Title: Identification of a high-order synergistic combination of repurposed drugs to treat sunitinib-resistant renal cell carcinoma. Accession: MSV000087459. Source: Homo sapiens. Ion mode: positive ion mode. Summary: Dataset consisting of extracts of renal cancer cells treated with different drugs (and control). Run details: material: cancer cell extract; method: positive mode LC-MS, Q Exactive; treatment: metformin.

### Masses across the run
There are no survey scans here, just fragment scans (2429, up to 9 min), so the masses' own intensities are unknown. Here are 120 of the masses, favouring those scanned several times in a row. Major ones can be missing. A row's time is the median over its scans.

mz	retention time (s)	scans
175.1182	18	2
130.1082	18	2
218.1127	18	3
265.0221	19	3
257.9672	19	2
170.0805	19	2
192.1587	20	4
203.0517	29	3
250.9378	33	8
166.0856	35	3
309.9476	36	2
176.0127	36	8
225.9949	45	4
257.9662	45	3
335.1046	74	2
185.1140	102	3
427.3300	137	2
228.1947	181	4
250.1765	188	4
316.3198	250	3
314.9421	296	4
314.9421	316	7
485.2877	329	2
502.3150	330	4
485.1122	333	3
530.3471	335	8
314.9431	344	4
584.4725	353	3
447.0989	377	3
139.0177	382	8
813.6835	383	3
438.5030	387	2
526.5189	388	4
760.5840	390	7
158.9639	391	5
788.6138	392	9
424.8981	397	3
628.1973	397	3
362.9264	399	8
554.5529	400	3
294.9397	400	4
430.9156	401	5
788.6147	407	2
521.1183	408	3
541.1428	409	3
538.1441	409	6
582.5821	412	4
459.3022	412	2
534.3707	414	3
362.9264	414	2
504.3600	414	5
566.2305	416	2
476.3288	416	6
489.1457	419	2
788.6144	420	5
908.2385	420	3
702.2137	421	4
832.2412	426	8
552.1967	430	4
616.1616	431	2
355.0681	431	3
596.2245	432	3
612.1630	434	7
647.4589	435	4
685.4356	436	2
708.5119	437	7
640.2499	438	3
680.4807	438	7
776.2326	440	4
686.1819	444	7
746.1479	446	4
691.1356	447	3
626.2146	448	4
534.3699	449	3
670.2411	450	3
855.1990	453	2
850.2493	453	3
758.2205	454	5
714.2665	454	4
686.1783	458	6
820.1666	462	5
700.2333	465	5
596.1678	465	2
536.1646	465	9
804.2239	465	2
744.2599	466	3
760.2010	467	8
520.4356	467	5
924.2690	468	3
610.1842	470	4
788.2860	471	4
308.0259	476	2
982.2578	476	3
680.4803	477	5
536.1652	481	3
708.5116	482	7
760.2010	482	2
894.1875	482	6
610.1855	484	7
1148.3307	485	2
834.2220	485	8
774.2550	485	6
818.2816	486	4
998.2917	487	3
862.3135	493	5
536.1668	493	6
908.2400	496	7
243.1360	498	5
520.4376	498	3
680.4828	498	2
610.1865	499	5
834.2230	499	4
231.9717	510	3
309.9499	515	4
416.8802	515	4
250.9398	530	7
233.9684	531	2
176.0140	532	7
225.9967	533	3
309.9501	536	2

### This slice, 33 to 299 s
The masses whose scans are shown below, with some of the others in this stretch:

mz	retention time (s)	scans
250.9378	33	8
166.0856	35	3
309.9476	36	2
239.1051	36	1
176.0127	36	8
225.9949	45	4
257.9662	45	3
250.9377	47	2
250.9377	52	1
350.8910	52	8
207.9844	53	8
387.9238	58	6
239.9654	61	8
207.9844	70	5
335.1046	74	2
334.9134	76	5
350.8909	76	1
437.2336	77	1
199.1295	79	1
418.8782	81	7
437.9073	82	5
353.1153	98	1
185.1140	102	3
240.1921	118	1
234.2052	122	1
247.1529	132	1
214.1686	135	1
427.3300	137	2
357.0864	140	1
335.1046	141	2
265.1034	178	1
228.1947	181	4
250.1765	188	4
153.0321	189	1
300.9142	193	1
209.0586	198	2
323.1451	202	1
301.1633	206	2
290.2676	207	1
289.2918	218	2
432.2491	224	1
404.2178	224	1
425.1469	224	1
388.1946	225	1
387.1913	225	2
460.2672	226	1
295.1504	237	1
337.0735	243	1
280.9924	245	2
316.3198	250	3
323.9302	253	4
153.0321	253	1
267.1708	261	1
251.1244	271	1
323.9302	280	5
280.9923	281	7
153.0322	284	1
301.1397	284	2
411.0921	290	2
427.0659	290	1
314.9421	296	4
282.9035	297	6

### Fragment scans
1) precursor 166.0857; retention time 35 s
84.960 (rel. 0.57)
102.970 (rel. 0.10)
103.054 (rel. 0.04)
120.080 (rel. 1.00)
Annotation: [M+H]+ of C9H11NO2, probably Phenylalanine, NC(Cc1ccccc1)C(=O)O. (p = 0.83).
Ranked candidates for C9H11NO2 [M+H]+: Phenylalanine, NC(Cc1ccccc1)C(=O)O: 0.83 | something else: 0.17
Annotated peaks: 103.054: C8H7+ | 120.080: C8H10N+ phenylalanine immonium

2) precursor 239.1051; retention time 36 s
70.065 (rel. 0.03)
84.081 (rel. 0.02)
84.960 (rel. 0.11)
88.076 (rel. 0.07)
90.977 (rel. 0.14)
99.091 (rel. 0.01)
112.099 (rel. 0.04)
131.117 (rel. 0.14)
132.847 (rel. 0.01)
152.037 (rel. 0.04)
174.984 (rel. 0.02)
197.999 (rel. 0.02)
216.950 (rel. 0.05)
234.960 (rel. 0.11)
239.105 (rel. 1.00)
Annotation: [M+H]+ of C8H18N2O4S, probably 4-(2-Hydroxyethyl)-1-piperazineethanesulfonic acid, O=S(=O)(O)CCN1CCN(CCO)CC1.

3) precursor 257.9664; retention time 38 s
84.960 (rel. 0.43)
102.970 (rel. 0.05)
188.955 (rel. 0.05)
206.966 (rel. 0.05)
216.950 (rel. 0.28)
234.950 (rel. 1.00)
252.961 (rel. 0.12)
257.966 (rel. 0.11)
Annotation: Likely inorganic or metal-containing ion. (p = 0.80)

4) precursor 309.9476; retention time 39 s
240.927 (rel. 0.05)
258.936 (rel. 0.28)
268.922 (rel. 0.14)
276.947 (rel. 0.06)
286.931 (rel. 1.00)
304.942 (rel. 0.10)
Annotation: Likely inorganic or metal-containing ion. (p = 0.80)

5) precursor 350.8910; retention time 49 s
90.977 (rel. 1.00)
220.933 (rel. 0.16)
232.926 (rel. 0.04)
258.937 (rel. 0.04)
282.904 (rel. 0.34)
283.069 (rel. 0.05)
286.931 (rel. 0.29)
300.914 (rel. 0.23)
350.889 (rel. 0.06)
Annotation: Likely inorganic or metal-containing ion. (p = 0.80)

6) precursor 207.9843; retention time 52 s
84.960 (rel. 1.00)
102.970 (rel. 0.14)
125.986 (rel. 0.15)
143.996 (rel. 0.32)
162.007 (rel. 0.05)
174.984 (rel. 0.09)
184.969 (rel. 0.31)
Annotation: Likely inorganic or metal-containing ion. (p = 0.80)

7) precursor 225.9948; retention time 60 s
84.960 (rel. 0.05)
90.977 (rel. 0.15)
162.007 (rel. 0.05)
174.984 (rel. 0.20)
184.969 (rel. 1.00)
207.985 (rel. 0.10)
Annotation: Likely inorganic or metal-containing ion. (p = 0.80)

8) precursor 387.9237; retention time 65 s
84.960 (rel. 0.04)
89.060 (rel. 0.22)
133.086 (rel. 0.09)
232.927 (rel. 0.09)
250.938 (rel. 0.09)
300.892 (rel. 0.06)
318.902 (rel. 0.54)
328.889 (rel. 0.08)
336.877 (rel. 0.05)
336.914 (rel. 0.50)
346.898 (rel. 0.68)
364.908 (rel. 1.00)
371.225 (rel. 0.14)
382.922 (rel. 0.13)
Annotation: Likely inorganic or metal-containing ion. (p = 0.80)

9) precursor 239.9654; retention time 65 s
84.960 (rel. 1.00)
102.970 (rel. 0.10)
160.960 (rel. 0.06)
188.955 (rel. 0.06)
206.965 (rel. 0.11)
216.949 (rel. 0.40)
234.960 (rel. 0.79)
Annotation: Likely inorganic or metal-containing ion. (p = 0.80)

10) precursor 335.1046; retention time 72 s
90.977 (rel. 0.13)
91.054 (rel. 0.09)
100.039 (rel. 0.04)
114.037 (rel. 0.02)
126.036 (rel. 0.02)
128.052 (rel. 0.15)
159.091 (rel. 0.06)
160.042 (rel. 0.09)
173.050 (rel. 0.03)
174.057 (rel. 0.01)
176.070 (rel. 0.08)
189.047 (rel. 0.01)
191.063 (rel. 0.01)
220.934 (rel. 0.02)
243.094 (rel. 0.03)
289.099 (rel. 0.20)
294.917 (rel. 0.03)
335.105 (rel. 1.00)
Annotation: Likely Penicillin G, CC1(C)SC2C(NC(=O)Cc3ccccc3)C(=O)N2C1C(=O)O or a close isomer (C16H18N2O4S, [M+H]+). (p = 0.81). Class: Peptidomimetics.
Annotated peaks: 91.054: C7H7+ | 100.039: C4H6NO2+ | 114.037: C5H8NS+ | 126.036: C6H8NS+ | 128.052: C6H10NS+ | 159.091: C10H11N2+ | 160.042: C6H10NO2S+ | 174.057: C7H12NO2S+ | 176.070: C10H10NO2+ | 189.047: C10H9N2S+ | 191.063: C10H11N2S+ | 243.094: C14H15N2S+ | 289.099: C15H17N2O2S+ | 335.105: precursor

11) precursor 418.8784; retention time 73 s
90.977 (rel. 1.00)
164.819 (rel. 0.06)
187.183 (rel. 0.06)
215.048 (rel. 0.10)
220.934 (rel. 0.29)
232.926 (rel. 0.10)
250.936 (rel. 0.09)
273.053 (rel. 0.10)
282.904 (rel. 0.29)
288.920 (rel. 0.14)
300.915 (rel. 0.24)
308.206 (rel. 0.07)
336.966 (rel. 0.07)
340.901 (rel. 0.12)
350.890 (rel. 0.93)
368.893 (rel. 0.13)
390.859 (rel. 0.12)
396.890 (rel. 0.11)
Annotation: Likely inorganic or metal-containing ion. (p = 0.80)

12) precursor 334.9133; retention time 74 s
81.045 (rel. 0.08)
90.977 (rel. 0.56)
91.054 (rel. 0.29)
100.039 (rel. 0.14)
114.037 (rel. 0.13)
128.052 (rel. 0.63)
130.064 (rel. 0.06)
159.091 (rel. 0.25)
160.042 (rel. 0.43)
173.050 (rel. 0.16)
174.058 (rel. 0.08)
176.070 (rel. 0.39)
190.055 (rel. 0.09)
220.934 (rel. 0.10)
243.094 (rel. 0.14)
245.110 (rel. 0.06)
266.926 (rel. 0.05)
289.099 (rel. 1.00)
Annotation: Likely inorganic or metal-containing ion. This scan alone may not settle the call. (p = 0.78)

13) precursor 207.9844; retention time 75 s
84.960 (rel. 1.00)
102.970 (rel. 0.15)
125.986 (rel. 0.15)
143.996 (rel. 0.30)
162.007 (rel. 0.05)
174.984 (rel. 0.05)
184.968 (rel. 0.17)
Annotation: Likely inorganic or metal-containing ion. (p = 0.80)

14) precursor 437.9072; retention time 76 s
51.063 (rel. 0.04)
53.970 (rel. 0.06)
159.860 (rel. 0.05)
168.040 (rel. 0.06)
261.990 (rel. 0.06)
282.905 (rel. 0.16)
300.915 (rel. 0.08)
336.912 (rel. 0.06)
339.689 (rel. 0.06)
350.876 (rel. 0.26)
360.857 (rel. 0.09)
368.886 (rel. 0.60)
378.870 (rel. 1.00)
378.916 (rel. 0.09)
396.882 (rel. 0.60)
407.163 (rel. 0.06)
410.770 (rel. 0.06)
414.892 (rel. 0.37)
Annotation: Likely inorganic or metal-containing ion. (p = 0.80)

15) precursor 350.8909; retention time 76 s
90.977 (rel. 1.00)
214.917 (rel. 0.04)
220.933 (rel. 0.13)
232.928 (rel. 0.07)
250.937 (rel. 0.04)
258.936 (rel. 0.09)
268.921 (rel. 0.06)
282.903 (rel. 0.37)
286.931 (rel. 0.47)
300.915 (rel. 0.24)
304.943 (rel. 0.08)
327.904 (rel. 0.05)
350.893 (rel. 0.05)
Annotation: Likely inorganic or metal-containing ion. (p = 0.80)

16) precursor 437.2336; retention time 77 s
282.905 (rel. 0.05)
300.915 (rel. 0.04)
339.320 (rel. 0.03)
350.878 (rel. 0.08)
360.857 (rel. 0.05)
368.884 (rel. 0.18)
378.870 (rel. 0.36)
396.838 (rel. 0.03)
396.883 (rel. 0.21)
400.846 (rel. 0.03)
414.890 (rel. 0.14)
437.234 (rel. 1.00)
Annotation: Ion formula C18H38NaO10+; adduct and structure open. Another ion of the same compound would help confirm this.

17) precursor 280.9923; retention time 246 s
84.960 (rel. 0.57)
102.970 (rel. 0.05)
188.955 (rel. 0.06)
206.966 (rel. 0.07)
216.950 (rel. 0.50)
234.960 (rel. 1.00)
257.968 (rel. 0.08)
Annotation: Likely inorganic or metal-containing ion. (p = 0.80)

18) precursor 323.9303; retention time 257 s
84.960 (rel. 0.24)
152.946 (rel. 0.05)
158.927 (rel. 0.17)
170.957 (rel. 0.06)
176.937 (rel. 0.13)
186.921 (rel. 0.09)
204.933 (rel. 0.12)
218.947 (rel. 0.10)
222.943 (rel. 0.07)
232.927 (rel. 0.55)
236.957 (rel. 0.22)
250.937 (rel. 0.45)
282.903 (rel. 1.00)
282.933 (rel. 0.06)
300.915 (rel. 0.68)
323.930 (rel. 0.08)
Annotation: Likely inorganic or metal-containing ion. (p = 0.80)

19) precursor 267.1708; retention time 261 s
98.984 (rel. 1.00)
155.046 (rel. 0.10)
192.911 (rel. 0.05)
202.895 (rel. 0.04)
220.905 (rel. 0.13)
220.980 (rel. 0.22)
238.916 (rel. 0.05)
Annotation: Tentatively Tributyl phosphate, CCCCOP(=O)(OCCCC)OCCCC or a related isomer (C12H27O4P, [M+H]+). (p = 0.62). Class: Organic phosphoric acids and derivatives.
Ranked candidates for C12H27O4P [M+H]+: Tributyl phosphate, CCCCOP(=O)(OCCCC)OCCCC: 0.46 | Triisobutyl phosphate, CC(C)COP(=O)(OCC(C)C)OCC(C)C: 0.04 | something else: 0.50
Annotated peaks: 98.984: H4O4P+ | 155.046: C4H12O4P+

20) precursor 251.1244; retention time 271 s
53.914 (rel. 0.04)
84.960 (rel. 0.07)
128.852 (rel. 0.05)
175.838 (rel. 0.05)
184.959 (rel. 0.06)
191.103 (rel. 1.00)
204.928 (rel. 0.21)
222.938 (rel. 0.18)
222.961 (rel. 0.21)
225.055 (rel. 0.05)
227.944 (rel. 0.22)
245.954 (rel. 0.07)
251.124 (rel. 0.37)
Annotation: Tentative composition C12H20NaO4+. (p = 0.65).
Annotated peaks: 191.103: C10H16NaO2+ | 251.124: precursor

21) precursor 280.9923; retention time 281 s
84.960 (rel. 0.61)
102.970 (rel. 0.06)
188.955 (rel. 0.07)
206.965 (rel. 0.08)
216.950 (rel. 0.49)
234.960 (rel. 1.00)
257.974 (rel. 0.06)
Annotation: Likely inorganic or metal-containing ion. (p = 0.80)

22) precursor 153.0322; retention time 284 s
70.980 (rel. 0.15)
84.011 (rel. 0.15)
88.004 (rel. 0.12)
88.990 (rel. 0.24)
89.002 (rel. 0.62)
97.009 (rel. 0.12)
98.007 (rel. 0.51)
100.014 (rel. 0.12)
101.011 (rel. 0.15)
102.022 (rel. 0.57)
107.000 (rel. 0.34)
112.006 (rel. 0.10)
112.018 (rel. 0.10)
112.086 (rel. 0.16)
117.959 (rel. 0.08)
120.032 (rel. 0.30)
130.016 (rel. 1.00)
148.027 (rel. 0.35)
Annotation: Reads as magnesium adduct ion (MgC5H9N2S+). (p = 0.57)

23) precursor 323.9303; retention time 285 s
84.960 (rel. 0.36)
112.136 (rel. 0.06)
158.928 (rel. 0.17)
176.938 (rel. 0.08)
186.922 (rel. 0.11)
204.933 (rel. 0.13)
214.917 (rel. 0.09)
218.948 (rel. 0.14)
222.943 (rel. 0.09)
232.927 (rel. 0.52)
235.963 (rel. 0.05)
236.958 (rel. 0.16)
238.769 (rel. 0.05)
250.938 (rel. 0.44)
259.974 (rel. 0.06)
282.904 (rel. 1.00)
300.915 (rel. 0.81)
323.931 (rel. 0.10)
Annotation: Likely inorganic or metal-containing ion. (p = 0.80)

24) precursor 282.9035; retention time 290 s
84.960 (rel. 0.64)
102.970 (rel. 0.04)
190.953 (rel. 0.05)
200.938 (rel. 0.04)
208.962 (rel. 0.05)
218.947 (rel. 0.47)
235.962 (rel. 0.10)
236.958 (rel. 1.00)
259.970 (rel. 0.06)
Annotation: Likely inorganic or metal-containing ion. (p = 0.80)

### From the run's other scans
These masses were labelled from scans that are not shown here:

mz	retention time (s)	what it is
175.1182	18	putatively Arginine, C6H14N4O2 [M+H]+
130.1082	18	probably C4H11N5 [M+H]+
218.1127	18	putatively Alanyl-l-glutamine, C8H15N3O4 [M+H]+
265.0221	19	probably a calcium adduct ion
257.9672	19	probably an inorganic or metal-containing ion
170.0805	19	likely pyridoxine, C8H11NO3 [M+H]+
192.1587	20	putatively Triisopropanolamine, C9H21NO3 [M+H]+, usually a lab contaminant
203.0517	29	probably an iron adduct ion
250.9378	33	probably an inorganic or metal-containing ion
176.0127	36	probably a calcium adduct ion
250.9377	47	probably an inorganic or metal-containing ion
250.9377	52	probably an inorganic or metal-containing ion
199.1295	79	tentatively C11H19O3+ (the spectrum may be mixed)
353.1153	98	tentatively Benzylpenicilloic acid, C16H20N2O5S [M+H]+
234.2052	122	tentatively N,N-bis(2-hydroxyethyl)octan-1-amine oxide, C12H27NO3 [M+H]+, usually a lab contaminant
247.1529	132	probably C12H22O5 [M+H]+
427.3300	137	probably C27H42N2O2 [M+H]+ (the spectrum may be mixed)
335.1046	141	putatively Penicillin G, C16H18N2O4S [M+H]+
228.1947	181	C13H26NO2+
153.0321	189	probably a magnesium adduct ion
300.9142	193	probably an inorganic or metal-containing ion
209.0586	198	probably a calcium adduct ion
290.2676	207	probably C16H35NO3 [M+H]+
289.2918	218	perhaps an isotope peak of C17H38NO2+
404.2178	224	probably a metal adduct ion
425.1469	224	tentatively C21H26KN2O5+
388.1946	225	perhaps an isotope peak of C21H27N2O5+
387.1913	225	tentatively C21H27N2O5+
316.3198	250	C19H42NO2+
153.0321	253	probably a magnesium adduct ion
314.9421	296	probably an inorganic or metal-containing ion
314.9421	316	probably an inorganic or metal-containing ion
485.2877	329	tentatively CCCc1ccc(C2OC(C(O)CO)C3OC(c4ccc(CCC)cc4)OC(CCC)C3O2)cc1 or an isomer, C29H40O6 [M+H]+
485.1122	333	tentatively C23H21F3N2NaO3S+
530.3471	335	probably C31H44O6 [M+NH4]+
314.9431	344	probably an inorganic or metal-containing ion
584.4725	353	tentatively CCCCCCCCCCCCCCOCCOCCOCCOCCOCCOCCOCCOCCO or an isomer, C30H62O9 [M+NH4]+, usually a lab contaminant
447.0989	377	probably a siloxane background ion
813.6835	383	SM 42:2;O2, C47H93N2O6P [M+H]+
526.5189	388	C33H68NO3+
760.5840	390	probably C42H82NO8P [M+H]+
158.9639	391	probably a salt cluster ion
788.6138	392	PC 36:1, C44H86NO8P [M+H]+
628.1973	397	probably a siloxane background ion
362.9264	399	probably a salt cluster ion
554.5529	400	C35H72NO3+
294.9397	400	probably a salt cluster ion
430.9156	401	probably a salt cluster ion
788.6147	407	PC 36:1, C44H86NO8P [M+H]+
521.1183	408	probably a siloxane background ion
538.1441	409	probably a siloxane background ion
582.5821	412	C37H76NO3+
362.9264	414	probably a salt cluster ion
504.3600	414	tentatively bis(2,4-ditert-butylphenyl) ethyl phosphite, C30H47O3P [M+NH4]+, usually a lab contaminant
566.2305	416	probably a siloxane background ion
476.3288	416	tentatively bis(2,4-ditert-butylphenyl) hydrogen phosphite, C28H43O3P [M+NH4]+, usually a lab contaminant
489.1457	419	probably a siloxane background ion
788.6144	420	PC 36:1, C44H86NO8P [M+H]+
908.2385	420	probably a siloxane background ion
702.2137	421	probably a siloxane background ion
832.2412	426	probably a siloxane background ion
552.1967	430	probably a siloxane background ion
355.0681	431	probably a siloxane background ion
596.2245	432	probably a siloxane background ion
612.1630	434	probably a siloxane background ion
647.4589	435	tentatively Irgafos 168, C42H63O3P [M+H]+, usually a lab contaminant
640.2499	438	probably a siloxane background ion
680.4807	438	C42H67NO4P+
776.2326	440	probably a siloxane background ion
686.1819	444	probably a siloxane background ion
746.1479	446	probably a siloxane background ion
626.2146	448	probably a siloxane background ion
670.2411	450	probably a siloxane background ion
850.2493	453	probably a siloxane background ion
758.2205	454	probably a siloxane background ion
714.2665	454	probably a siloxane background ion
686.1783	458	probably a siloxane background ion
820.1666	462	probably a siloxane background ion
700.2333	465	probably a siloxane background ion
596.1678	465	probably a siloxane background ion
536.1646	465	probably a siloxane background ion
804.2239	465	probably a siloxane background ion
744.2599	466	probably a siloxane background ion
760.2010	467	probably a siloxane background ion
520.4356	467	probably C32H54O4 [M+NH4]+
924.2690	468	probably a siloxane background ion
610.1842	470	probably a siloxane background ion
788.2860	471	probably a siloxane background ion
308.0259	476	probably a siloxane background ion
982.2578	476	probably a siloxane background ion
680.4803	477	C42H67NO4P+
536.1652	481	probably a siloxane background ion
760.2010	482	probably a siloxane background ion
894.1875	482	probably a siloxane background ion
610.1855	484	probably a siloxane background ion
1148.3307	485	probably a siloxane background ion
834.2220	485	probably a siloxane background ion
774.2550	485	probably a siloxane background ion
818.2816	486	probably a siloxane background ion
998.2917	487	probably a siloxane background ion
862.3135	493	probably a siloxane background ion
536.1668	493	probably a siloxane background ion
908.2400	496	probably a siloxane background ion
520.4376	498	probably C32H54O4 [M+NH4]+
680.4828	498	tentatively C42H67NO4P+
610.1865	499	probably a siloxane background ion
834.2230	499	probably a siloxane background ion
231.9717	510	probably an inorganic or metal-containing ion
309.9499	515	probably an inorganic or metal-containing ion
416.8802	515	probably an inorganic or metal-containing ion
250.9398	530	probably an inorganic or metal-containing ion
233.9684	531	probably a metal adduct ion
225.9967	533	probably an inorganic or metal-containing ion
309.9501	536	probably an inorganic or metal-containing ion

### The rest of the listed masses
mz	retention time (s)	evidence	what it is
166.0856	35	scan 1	likely Phenylalanine, C9H11NO2 [M+H]+
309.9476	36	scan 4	probably an inorganic or metal-containing ion
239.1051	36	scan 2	likely 4-(2-Hydroxyethyl)-1-piperazineethanesulfonic acid, C8H18N2O4S [M+H]+, usually a lab contaminant
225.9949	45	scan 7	probably an inorganic or metal-containing ion
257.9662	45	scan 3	probably an inorganic or metal-containing ion
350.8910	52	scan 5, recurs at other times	probably an inorganic or metal-containing ion (perhaps background, or a peak's tail)
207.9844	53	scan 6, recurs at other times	probably an inorganic or metal-containing ion (perhaps background, or a peak's tail)
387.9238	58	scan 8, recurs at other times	probably an inorganic or metal-containing ion (perhaps background, or a peak's tail)
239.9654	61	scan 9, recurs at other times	probably an inorganic or metal-containing ion (perhaps background, or a peak's tail)
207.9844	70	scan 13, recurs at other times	probably an inorganic or metal-containing ion (perhaps background, or a peak's tail)
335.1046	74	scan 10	likely Penicillin G or an isomer, C16H18N2O4S [M+H]+
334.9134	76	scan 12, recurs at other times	probably an inorganic or metal-containing ion (perhaps background, or a peak's tail)
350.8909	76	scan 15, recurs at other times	probably an inorganic or metal-containing ion (perhaps background, or a peak's tail)
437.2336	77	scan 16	probably C18H38NaO10+
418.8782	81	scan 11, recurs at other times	probably an inorganic or metal-containing ion (perhaps background, or a peak's tail)
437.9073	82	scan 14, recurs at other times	probably an inorganic or metal-containing ion (perhaps background, or a peak's tail)
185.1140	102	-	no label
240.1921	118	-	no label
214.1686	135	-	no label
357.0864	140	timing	probably [M+Na]+ of the molecule that gives 335.1046 (putatively Penicillin G)
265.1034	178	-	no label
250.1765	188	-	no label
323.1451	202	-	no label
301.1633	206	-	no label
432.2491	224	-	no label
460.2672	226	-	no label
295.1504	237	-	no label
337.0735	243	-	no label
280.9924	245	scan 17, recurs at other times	probably an inorganic or metal-containing ion (perhaps background, or a peak's tail)
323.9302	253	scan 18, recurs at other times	probably an inorganic or metal-containing ion (perhaps background, or a peak's tail)
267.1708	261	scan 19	tentatively Tributyl phosphate or an isomer, C12H27O4P [M+H]+, usually a lab contaminant
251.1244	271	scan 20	tentatively C12H20NaO4+
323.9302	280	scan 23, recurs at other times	probably an inorganic or metal-containing ion (perhaps background, or a peak's tail)
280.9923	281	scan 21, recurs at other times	probably an inorganic or metal-containing ion (perhaps background, or a peak's tail)
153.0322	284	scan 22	probably a magnesium adduct ion
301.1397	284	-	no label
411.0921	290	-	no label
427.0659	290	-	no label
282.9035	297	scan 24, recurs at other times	probably an inorganic or metal-containing ion (perhaps background, or a peak's tail)
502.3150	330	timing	probably [M+NH4]+ of the molecule that gives 485.2877 (C29H40O6)
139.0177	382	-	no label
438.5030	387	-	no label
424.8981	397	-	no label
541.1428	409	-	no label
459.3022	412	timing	probably [M+H]+ of the molecule that gives 476.3288 (C28H43O3P), usually a lab contaminant
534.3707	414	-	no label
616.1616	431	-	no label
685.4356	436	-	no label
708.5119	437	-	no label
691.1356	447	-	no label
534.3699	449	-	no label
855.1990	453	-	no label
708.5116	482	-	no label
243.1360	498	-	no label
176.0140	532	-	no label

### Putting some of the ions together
- At 141 s, 2 masses probably come from one molecule, putatively Penicillin G (C16H18N2O4S): 335.1046 [M+H]+ and 357.0864 [M+Na]+.
- At 329 s, 2 masses probably come from one molecule, tentatively CCCc1ccc(C2OC(C(O)CO)C3OC(c4ccc(CCC)cc4)OC(CCC)C3O2)cc1 or an isomer (C29H40O6): 485.2877 [M+H]+ and 502.3150 [M+NH4]+.
- At 416 s, 2 masses probably come from one molecule, tentatively bis(2,4-ditert-butylphenyl) hydrogen phosphite (C28H43O3P), usually a lab contaminant: 476.3288 [M+NH4]+ and 459.3022 [M+H]+.